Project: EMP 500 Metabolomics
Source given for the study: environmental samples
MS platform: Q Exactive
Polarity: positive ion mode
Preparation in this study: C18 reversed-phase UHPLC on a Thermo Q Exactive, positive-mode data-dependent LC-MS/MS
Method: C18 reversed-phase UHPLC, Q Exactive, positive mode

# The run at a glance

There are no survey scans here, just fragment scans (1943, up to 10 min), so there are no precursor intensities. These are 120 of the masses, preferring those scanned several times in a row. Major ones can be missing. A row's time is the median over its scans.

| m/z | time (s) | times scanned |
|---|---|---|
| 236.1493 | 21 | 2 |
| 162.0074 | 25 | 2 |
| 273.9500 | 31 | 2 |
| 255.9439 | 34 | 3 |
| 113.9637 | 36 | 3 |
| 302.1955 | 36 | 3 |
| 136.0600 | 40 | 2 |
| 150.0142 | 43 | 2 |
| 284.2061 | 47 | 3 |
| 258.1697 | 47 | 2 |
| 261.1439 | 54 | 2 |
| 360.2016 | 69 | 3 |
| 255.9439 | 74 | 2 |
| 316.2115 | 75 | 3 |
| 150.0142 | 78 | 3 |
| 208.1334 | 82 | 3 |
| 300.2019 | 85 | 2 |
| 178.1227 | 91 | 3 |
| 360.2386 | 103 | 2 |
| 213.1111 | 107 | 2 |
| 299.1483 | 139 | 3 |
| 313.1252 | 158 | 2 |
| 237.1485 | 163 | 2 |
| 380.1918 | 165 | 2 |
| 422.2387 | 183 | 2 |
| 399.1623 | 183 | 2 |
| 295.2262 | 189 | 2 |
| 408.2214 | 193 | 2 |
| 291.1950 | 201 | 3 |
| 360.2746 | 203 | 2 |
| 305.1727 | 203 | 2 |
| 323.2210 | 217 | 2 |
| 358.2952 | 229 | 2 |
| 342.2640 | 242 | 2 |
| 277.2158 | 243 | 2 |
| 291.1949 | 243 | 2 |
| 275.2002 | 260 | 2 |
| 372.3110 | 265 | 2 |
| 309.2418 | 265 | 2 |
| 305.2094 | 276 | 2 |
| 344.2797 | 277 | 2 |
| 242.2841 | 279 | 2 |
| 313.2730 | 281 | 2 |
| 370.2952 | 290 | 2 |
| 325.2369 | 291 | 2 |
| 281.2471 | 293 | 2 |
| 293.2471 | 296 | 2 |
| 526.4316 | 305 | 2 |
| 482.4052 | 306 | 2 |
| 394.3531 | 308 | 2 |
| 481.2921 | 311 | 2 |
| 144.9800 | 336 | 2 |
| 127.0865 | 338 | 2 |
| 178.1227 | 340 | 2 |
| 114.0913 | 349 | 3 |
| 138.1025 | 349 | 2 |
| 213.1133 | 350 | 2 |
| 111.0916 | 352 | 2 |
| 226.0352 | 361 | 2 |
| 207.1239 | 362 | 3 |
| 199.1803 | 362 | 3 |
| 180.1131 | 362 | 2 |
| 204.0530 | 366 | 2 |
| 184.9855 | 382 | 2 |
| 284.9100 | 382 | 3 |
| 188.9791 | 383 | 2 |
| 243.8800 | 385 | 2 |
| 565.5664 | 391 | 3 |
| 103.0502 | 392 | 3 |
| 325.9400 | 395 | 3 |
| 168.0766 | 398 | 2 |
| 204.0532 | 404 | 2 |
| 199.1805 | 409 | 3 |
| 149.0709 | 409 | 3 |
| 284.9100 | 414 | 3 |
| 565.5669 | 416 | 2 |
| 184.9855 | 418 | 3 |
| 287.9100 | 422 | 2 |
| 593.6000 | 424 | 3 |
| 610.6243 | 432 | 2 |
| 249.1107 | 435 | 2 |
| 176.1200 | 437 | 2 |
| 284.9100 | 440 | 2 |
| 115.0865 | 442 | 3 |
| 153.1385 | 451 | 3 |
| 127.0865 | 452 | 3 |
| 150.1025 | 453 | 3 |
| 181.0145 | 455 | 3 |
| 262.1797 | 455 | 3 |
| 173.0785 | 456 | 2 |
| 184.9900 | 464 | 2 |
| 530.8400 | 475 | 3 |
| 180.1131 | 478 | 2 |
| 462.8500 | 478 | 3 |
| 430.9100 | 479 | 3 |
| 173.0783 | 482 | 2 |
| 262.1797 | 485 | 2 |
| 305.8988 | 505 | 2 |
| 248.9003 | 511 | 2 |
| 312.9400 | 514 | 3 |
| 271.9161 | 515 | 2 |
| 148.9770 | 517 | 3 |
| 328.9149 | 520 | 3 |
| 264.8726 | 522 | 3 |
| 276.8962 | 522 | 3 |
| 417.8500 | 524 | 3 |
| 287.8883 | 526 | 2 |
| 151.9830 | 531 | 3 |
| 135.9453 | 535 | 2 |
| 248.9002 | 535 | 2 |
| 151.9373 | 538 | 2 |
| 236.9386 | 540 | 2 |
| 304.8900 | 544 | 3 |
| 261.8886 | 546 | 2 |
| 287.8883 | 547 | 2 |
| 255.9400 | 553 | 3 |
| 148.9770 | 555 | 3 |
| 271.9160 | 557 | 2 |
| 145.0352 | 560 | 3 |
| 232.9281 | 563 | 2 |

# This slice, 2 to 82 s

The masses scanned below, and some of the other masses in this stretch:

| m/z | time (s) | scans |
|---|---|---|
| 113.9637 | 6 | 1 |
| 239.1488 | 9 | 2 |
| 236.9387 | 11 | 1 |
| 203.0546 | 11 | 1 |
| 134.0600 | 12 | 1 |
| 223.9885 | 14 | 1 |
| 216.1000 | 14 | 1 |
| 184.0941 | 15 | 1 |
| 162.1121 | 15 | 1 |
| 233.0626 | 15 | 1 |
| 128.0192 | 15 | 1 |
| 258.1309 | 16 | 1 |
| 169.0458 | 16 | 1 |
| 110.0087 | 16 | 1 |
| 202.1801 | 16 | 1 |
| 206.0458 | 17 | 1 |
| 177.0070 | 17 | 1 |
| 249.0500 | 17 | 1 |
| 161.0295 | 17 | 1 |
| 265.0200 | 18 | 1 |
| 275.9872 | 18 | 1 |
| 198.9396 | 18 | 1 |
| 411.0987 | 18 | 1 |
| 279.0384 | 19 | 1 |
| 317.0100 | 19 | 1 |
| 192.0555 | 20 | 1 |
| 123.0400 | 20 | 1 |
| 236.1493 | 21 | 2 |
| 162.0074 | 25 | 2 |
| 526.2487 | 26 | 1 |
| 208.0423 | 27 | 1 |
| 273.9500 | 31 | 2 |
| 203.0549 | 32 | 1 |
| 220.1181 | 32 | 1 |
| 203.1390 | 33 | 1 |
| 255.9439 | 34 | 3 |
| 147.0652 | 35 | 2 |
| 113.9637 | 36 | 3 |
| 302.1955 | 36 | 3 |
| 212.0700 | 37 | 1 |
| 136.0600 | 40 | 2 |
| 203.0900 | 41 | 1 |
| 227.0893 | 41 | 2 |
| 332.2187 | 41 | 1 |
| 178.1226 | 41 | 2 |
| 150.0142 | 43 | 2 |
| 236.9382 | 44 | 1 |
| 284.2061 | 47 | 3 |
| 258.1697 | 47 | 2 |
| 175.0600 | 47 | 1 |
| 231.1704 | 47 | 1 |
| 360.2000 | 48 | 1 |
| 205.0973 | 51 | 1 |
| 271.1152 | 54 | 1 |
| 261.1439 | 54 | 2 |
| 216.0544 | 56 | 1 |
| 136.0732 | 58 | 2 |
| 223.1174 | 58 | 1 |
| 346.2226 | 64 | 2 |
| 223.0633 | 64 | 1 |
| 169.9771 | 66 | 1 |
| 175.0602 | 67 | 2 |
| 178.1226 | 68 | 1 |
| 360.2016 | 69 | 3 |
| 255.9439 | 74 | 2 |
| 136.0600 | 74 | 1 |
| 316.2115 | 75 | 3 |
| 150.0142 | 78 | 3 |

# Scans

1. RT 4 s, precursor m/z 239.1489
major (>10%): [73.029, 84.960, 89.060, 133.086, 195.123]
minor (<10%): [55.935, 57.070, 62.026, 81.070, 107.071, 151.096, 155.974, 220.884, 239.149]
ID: Ion formula C10H23O6+; adduct and structure open. May be an in-source fragment. Confidence 1.00.
Assigned peaks: 239.149: C10H23O6+ (precursor) | 195.123: C8H19O5+ (loss of C2H4O) | 133.086: C6H13O3+ | 89.060: C4H9O2+ | 73.029: C3H5O2+

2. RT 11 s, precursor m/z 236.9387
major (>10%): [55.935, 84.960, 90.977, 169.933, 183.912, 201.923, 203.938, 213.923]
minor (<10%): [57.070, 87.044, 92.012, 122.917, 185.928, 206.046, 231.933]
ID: Reads as inorganic or metal-containing ion. Confidence 0.80.

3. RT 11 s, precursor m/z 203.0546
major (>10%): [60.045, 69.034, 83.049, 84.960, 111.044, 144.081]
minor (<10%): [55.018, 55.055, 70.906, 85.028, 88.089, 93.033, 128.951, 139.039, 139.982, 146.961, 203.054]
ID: Likely formula C8H10O6 ([M+H]+, ion C8H11O6+). Confidence 0.76.
Assigned peaks: 203.054: C8H11O6+ (precursor) | 139.039: C7H7O3+ (loss of CH2O2 + H2O) | 111.044: C6H7O2+ (loss of C2H4O4) | 93.033: C6H5O+ | 85.028: C4H5O2+ | 83.049: C5H7O+ | 69.034: C4H5O+ | 55.055: C4H7+ | 55.018: C3H3O+

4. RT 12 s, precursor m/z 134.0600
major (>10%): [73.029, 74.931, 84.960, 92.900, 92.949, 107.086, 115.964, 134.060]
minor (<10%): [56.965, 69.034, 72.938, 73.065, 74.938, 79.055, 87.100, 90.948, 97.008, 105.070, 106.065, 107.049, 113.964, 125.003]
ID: Tentative composition C8H8NO+. Much of the strong signal is not assigned to this ion.

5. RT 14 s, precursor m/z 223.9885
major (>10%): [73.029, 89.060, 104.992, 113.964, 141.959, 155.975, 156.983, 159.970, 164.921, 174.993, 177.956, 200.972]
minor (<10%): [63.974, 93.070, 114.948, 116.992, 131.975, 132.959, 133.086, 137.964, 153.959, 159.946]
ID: Reads as inorganic or metal-containing ion. Confidence 0.80.

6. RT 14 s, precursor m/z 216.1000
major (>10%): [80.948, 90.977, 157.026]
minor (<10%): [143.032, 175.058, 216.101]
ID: Ion formula C11H15NNaO2+; adduct and structure open. Another ion of the same compound would help confirm this. Much of the strong signal is not assigned to this ion.

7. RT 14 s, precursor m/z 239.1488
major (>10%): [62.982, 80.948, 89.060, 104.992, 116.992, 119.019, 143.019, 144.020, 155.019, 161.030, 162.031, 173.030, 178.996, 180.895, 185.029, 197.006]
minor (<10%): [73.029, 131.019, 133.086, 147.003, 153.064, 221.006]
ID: Ion formula C10H23O6+; adduct and structure open. This scan alone may not settle the call. Much of the strong signal is not assigned to this ion.

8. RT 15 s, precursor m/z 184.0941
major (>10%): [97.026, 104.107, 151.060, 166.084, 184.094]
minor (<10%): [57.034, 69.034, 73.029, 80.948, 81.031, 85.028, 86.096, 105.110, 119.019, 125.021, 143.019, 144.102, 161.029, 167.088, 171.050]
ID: Likely formula C7H15NO3 ([M+Na]+, ion C7H15NNaO3+). Confidence 0.78. Likely class: Carboxylic acids and derivatives. This scan alone may not settle the call.
Assigned peaks: 184.094: C7H15NNaO3+ (precursor) | 166.084: C7H13NNaO2+ (loss of H2O) | 144.102: C7H14NO2+ (loss of HNaO) | 125.021: C4H6NaO3+ (loss of C3H9N) | 104.107: C5H14NO+ (loss of C2HNaO2) | 97.026: C3H6NaO2+ (loss of C4H9NO) | 86.096: C5H12N+ (loss of C2H3NaO3) | 85.028: C4H5O2+ | 73.029: C3H5O2+ | 69.034: C4H5O+

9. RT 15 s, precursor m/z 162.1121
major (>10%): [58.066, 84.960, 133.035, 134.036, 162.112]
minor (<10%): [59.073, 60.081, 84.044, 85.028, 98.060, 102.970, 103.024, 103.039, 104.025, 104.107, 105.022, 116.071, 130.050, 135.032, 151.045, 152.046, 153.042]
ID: Comes out with scan 8, and together they fit one molecule, C7H15NO3, as [M+Na]+ there and [M+H]+ here. So this ion is probably C7H16NO3+.

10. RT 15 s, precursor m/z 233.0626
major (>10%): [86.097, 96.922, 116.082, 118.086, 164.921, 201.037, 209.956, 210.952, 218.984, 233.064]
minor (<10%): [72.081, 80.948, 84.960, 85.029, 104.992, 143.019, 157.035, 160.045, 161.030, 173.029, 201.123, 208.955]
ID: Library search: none. Formula: undetermined. Losses from the precursor: CH4O to 201.037.

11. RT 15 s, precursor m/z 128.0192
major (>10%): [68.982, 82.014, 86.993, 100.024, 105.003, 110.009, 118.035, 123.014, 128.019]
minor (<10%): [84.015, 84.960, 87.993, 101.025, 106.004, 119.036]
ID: Probably not a sample metabolite as such: magnesium adduct ion, MgC3H6NO3+. Confidence 0.73.

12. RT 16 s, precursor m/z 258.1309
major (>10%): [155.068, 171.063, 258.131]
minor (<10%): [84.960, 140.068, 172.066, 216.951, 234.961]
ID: Tentative composition C10H21NNaO5+. Confidence 0.63.
Assigned peaks: 258.131: C10H21NNaO5+ (precursor) | 171.063: C6H12NaO4+ (loss of C4H9NO) | 155.068: C6H12NaO3+

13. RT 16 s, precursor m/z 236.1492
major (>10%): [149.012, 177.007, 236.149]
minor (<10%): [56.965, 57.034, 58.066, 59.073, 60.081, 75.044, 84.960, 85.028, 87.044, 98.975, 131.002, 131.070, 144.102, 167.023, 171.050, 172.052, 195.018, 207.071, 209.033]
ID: Tentative composition C10H22NO5+. This scan alone may not settle the call.

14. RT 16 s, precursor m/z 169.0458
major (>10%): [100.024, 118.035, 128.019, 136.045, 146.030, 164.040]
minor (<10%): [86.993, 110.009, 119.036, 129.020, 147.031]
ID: Probably not a sample metabolite as such: magnesium adduct ion, MgC5H9N2O3+. Confidence 0.93.

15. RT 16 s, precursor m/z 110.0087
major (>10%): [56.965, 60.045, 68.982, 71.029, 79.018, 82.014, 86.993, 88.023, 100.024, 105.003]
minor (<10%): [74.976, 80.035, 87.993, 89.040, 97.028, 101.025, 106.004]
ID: Probably not a sample metabolite as such: magnesium adduct ion, MgC3H4NO2+. Confidence 0.97.

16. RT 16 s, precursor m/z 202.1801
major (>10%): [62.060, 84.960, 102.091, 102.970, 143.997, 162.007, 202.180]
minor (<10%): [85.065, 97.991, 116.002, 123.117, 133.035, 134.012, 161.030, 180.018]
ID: Ion formula C11H24NO2+; adduct and structure open. Much of the strong signal is not assigned to this ion.

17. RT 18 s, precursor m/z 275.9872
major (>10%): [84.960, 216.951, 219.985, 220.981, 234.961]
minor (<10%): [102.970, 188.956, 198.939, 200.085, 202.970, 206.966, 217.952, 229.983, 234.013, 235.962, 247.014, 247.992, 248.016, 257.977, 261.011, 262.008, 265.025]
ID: Reads as inorganic or metal-containing ion. Confidence 0.65.

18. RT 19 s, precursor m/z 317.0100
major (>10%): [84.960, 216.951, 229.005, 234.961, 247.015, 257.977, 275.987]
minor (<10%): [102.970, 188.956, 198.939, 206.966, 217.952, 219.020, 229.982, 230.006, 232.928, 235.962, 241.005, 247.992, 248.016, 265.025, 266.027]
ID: Reads as inorganic or metal-containing ion. Confidence 0.65.

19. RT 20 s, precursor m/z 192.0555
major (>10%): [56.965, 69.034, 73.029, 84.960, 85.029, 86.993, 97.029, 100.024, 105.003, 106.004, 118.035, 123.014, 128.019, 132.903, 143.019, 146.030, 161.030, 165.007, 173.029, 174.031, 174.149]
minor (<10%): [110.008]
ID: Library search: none. Formula: undetermined. Small ions: 97.029 C5H5O2+, 85.029 C4H5O2+, 73.029 C3H5O2+, 69.034 C4H5O+.

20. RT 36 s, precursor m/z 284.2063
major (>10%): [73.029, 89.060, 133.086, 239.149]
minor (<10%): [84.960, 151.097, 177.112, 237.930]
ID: Likely formula C12H26O6 ([M+NH4]+, ion C12H30NO6+). Confidence 0.92.
Assigned peaks: 239.149: C10H23O6+ (loss of C2H7N) | 151.097: C6H15O4+ | 133.086: C6H13O3+ | 89.060: C4H9O2+ | 73.029: C3H5O2+
Chance of each structure for C12H26O6 [M+NH4]+: 3,6,9,12,15-Pentaoxaheptadecan-1-ol, CCOCCOCCOCCOCCOCCO: 0.54 | something else: 0.46

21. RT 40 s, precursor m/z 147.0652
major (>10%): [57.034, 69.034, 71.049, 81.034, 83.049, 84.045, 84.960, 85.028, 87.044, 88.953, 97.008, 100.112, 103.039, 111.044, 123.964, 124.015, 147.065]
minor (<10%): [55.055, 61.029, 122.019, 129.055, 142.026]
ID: Ion formula C6H11O4+; adduct and structure open. Confidence 1.00.
Assigned peaks: 147.065: C6H11O4+ (precursor) | 129.055: C6H9O3+ (loss of H2O) | 111.044: C6H7O2+ (loss of 2 H2O) | 103.039: C4H7O3+ (loss of C2H4O) | 87.044: C4H7O2+ (loss of C2H4O2) | 85.028: C4H5O2+ (loss of C2H6O2) | 83.049: C5H7O+ (loss of CH2O2 + H2O) | 81.034: C5H5O+ | 71.049: C4H7O+ (loss of C2H4O3) | 69.034: C4H5O+ (loss of C2H6O3) | 61.029: C2H5O2+ (loss of C4H6O2) | 57.034: C3H5O+ (loss of C3H6O3) | 55.055: C4H7+ (loss of C2H4O4)
Chance of each structure: Isosorbide, OC1COC2C(O)COC12 as [M+H]+: 0.21 | 1,5-anhydro-glucitol, OCC1OCC(O)C(O)C1O as [M+H-H2O]+: 0.08 | Arabino-2-deoxyhexose, OCC1OC(O)CC(O)C1O as [M+H-H2O]+: 0.07 | 2-[(1R)-1,2-dihydroxyethyl]oxolane-3,4-diol, OCC(O)C1OCC(O)C1O as [M+H-H2O]+: 0.05 | 5-[(1R)-1,2-dihydroxyethyl]oxolane-2,4-diol, OCC(O)C1OC(O)CC1O as [M+H-H2O]+: 0.03 | something else: 0.56

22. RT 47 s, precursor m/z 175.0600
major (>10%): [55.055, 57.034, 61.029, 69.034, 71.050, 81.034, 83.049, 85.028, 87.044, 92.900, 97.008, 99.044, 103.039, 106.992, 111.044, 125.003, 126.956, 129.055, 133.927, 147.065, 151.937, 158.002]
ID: Ion formula C7H11O5+; adduct and structure open. Confidence 0.99.
Assigned peaks: 147.065: C6H11O4+ (loss of CO) | 129.055: C6H9O3+ (loss of CH2O2) | 111.044: C6H7O2+ (loss of CH2O2 + H2O) | 103.039: C4H7O3+ (loss of C3H4O2) | 99.044: C5H7O2+ (loss of C2H4O3) | 87.044: C4H7O2+ (loss of C3H4O3) | 85.028: C4H5O2+ (loss of C3H6O3) | 83.049: C5H7O+ (loss of C2H4O4) | 81.034: C5H5O+ (loss of C2H6O4) | 71.050: C4H7O+ | 69.034: C4H5O+ | 61.029: C2H5O2+ | 57.034: C3H5O+ | 55.055: C4H7+
Chance of each structure: O=COC1COC2C(O)COC12 as [M+H]+: 0.29 | O=COC(CO)C1OCC(O)C1O as [M+H-H2O]+: 0.06 | [2-(3,4-dihydroxyoxolan-2-yl)-2-hydroxyethyl] formate, O=COCC(O)C1OCC(O)C1O as [M+H-H2O]+: 0.03 | something else: 0.62

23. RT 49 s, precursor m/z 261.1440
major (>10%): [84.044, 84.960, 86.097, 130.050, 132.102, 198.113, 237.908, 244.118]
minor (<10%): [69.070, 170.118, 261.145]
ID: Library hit: gamma-Glutamylleucine; C11H20N2O5; [M+H]+; CC(C)CC(NC(=O)CCC(N)C(=O)O)C(=O)O. Stereochemistry is not determined. Belongs to Organic acids and derivatives / Carboxylic acids and derivatives.
Assigned peaks: 261.145: C11H21N2O5+ (precursor) | 244.118: C11H18NO5+ (loss of NH3) | 198.113: C10H16NO3+ (loss of CH5NO2) | 170.118: C9H16NO2+ (loss of C2H5NO3) | 132.102: C6H14NO2+ | 130.050: C5H8NO3+ | 86.097: C5H12N+ | 84.044: C4H6NO+

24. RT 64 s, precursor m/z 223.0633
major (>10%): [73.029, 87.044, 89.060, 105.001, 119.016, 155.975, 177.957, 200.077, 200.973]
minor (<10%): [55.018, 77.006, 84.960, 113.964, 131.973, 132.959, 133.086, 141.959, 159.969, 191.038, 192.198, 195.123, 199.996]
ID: Likely formula C8H14O5S ([M+H]+, ion C8H15O5S+). Confidence 0.94.
Assigned peaks: 191.038: C7H11O4S+ (loss of CH4O) | 133.086: C6H13O3+ (loss of C2H2O2S) | 119.016: C4H7O2S+ | 105.001: C3H5O2S+ | 89.060: C4H9O2+ | 87.044: C4H7O2+ | 77.006: C2H5OS+ | 73.029: C3H5O2+ | 55.018: C3H3O+
Chance of each structure for C8H14O5S [M+H]+: methyl 3-(3-methoxy-3-oxopropyl)sulfinylpropanoate, COC(=O)CCS(=O)CCC(=O)OC: 0.53 | something else: 0.47

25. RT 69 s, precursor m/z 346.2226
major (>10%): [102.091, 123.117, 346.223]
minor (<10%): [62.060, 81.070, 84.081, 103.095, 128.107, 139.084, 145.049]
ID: Likely formula C17H31NO6 ([M+H]+, ion C17H32NO6+). Confidence 0.99.
Assigned peaks: 346.223: C17H32NO6+ (precursor) | 123.117: C9H15+ | 102.091: C5H12NO+ | 81.070: C6H9+ | 62.060: C2H8NO+
Chance of each structure for C17H31NO6 [M+H]+: CC1(C)CC(OC(=O)CCC(=O)OCCO)CC(C)(C)N1CCO (in silico): 0.16 | CC1(C)CC(OCCOC(=O)CCC(=O)O)CC(C)(C)N1CCO (in silico): 0.05 | something else: 0.79

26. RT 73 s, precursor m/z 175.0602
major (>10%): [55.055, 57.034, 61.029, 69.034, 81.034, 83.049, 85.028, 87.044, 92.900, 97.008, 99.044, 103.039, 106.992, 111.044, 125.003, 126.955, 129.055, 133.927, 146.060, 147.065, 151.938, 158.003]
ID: Ion formula C7H11O5+; adduct and structure open. Confidence 0.99.
Assigned peaks: 147.065: C6H11O4+ (loss of CO) | 129.055: C6H9O3+ (loss of CH2O2) | 111.044: C6H7O2+ (loss of CH2O2 + H2O) | 103.039: C4H7O3+ (loss of C3H4O2) | 99.044: C5H7O2+ (loss of C2H4O3) | 87.044: C4H7O2+ (loss of C3H4O3) | 85.028: C4H5O2+ (loss of C3H6O3) | 83.049: C5H7O+ (loss of C2H4O4) | 81.034: C5H5O+ (loss of C2H6O4) | 69.034: C4H5O+ | 61.029: C2H5O2+ | 57.034: C3H5O+ | 55.055: C4H7+
Chance of each structure: O=COC1COC2C(O)COC12 as [M+H]+: 0.29 | O=COC(CO)C1OCC(O)C1O as [M+H-H2O]+: 0.06 | [2-(3,4-dihydroxyoxolan-2-yl)-2-hydroxyethyl] formate, O=COCC(O)C1OCC(O)C1O as [M+H-H2O]+: 0.03 | something else: 0.62

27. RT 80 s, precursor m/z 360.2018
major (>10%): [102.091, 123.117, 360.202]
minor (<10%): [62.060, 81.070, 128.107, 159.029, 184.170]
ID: Likely formula C17H29NO7 ([M+H]+, ion C17H30NO7+). Confidence 0.92.
Assigned peaks: 360.202: C17H30NO7+ (precursor) | 128.107: C7H14NO+ | 123.117: C9H15+ | 102.091: C5H12NO+ | 81.070: C6H9+ | 62.060: C2H8NO+
Chance of each structure for C17H29NO7 [M+H]+: CC1(C)CC(OC(=O)CC(CC(=O)O)C(=O)O)CC(C)(C)N1CCO (in silico): 0.13 | something else: 0.87

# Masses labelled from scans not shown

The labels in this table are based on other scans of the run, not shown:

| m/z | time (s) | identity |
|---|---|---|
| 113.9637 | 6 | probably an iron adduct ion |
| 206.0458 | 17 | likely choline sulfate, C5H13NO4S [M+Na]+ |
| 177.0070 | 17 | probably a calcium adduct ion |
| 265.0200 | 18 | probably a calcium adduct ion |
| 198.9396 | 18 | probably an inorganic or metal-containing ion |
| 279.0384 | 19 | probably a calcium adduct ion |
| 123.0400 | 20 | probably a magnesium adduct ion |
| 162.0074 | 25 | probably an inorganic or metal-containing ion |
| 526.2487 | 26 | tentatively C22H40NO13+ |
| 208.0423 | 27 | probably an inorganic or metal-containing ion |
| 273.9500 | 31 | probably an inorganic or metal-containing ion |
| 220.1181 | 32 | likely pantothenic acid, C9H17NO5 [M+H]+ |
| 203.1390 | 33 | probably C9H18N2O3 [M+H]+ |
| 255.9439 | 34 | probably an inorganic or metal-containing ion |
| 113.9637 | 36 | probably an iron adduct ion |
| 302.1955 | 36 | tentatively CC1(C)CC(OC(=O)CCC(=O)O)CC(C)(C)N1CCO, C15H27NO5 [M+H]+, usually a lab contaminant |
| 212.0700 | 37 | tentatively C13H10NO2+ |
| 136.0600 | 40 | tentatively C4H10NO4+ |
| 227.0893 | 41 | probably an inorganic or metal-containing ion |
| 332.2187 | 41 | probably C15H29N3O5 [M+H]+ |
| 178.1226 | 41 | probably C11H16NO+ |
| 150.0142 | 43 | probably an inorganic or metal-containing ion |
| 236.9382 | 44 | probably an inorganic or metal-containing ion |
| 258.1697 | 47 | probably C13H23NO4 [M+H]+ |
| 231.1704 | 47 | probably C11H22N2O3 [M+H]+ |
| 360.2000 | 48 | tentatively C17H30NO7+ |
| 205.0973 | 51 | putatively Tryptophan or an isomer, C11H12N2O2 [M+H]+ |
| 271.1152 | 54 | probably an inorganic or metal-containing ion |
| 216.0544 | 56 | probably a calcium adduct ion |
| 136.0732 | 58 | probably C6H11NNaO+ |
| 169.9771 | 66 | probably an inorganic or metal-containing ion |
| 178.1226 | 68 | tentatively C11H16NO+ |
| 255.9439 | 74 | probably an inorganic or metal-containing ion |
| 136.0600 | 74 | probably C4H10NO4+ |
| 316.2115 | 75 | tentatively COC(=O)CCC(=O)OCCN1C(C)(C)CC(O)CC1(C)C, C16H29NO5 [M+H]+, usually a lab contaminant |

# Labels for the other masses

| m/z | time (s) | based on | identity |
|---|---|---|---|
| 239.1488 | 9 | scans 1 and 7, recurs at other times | C10H23O6+ (perhaps background, or a peak's tail) |
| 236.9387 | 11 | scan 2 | probably an inorganic or metal-containing ion |
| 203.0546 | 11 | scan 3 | probably C8H10O6 [M+H]+ |
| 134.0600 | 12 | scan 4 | tentatively C8H8NO+ (the spectrum may be mixed) |
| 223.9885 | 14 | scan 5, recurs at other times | probably an inorganic or metal-containing ion (perhaps background, or a peak's tail) |
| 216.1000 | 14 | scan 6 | probably C11H15NNaO2+ (the spectrum may be mixed) |
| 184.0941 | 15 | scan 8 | probably C7H15NO3 [M+Na]+ |
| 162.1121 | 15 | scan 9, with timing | probably [M+H]+ of the molecule that gives 184.0941 (C7H15NO3) |
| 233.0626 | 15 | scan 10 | unknown |
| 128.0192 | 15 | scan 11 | probably a magnesium adduct ion |
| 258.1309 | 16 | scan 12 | tentatively C10H21NNaO5+ |
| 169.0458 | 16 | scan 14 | probably a magnesium adduct ion |
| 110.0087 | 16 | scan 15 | probably a magnesium adduct ion |
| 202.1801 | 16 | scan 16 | probably C11H24NO2+ (the spectrum may be mixed) |
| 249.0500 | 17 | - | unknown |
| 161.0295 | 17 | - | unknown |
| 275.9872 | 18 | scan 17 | probably an inorganic or metal-containing ion |
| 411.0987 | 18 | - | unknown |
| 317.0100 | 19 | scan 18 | probably an inorganic or metal-containing ion |
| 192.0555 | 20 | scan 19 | unknown |
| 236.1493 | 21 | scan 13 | tentatively C10H22NO5+ |
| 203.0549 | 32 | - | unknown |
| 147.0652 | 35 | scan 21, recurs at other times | C6H11O4+ (perhaps background, or a peak's tail) |
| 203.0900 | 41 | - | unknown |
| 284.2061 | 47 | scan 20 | probably C12H26O6 [M+NH4]+ |
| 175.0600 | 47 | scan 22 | C7H11O5+ |
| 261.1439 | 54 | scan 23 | putatively gamma-Glutamylleucine or an isomer, C11H20N2O5 [M+H]+ |
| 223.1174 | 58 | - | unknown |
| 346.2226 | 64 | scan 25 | probably C17H31NO6 [M+H]+ |
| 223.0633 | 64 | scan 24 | probably C8H14O5S [M+H]+ |
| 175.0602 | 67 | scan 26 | C7H11O5+ |
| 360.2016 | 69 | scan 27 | probably C17H29NO7 [M+H]+ |
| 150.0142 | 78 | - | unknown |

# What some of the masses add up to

- At 15 s, 2 masses probably come from one molecule, C7H15NO3: 184.0941 [M+Na]+ and 162.1121 [M+H]+.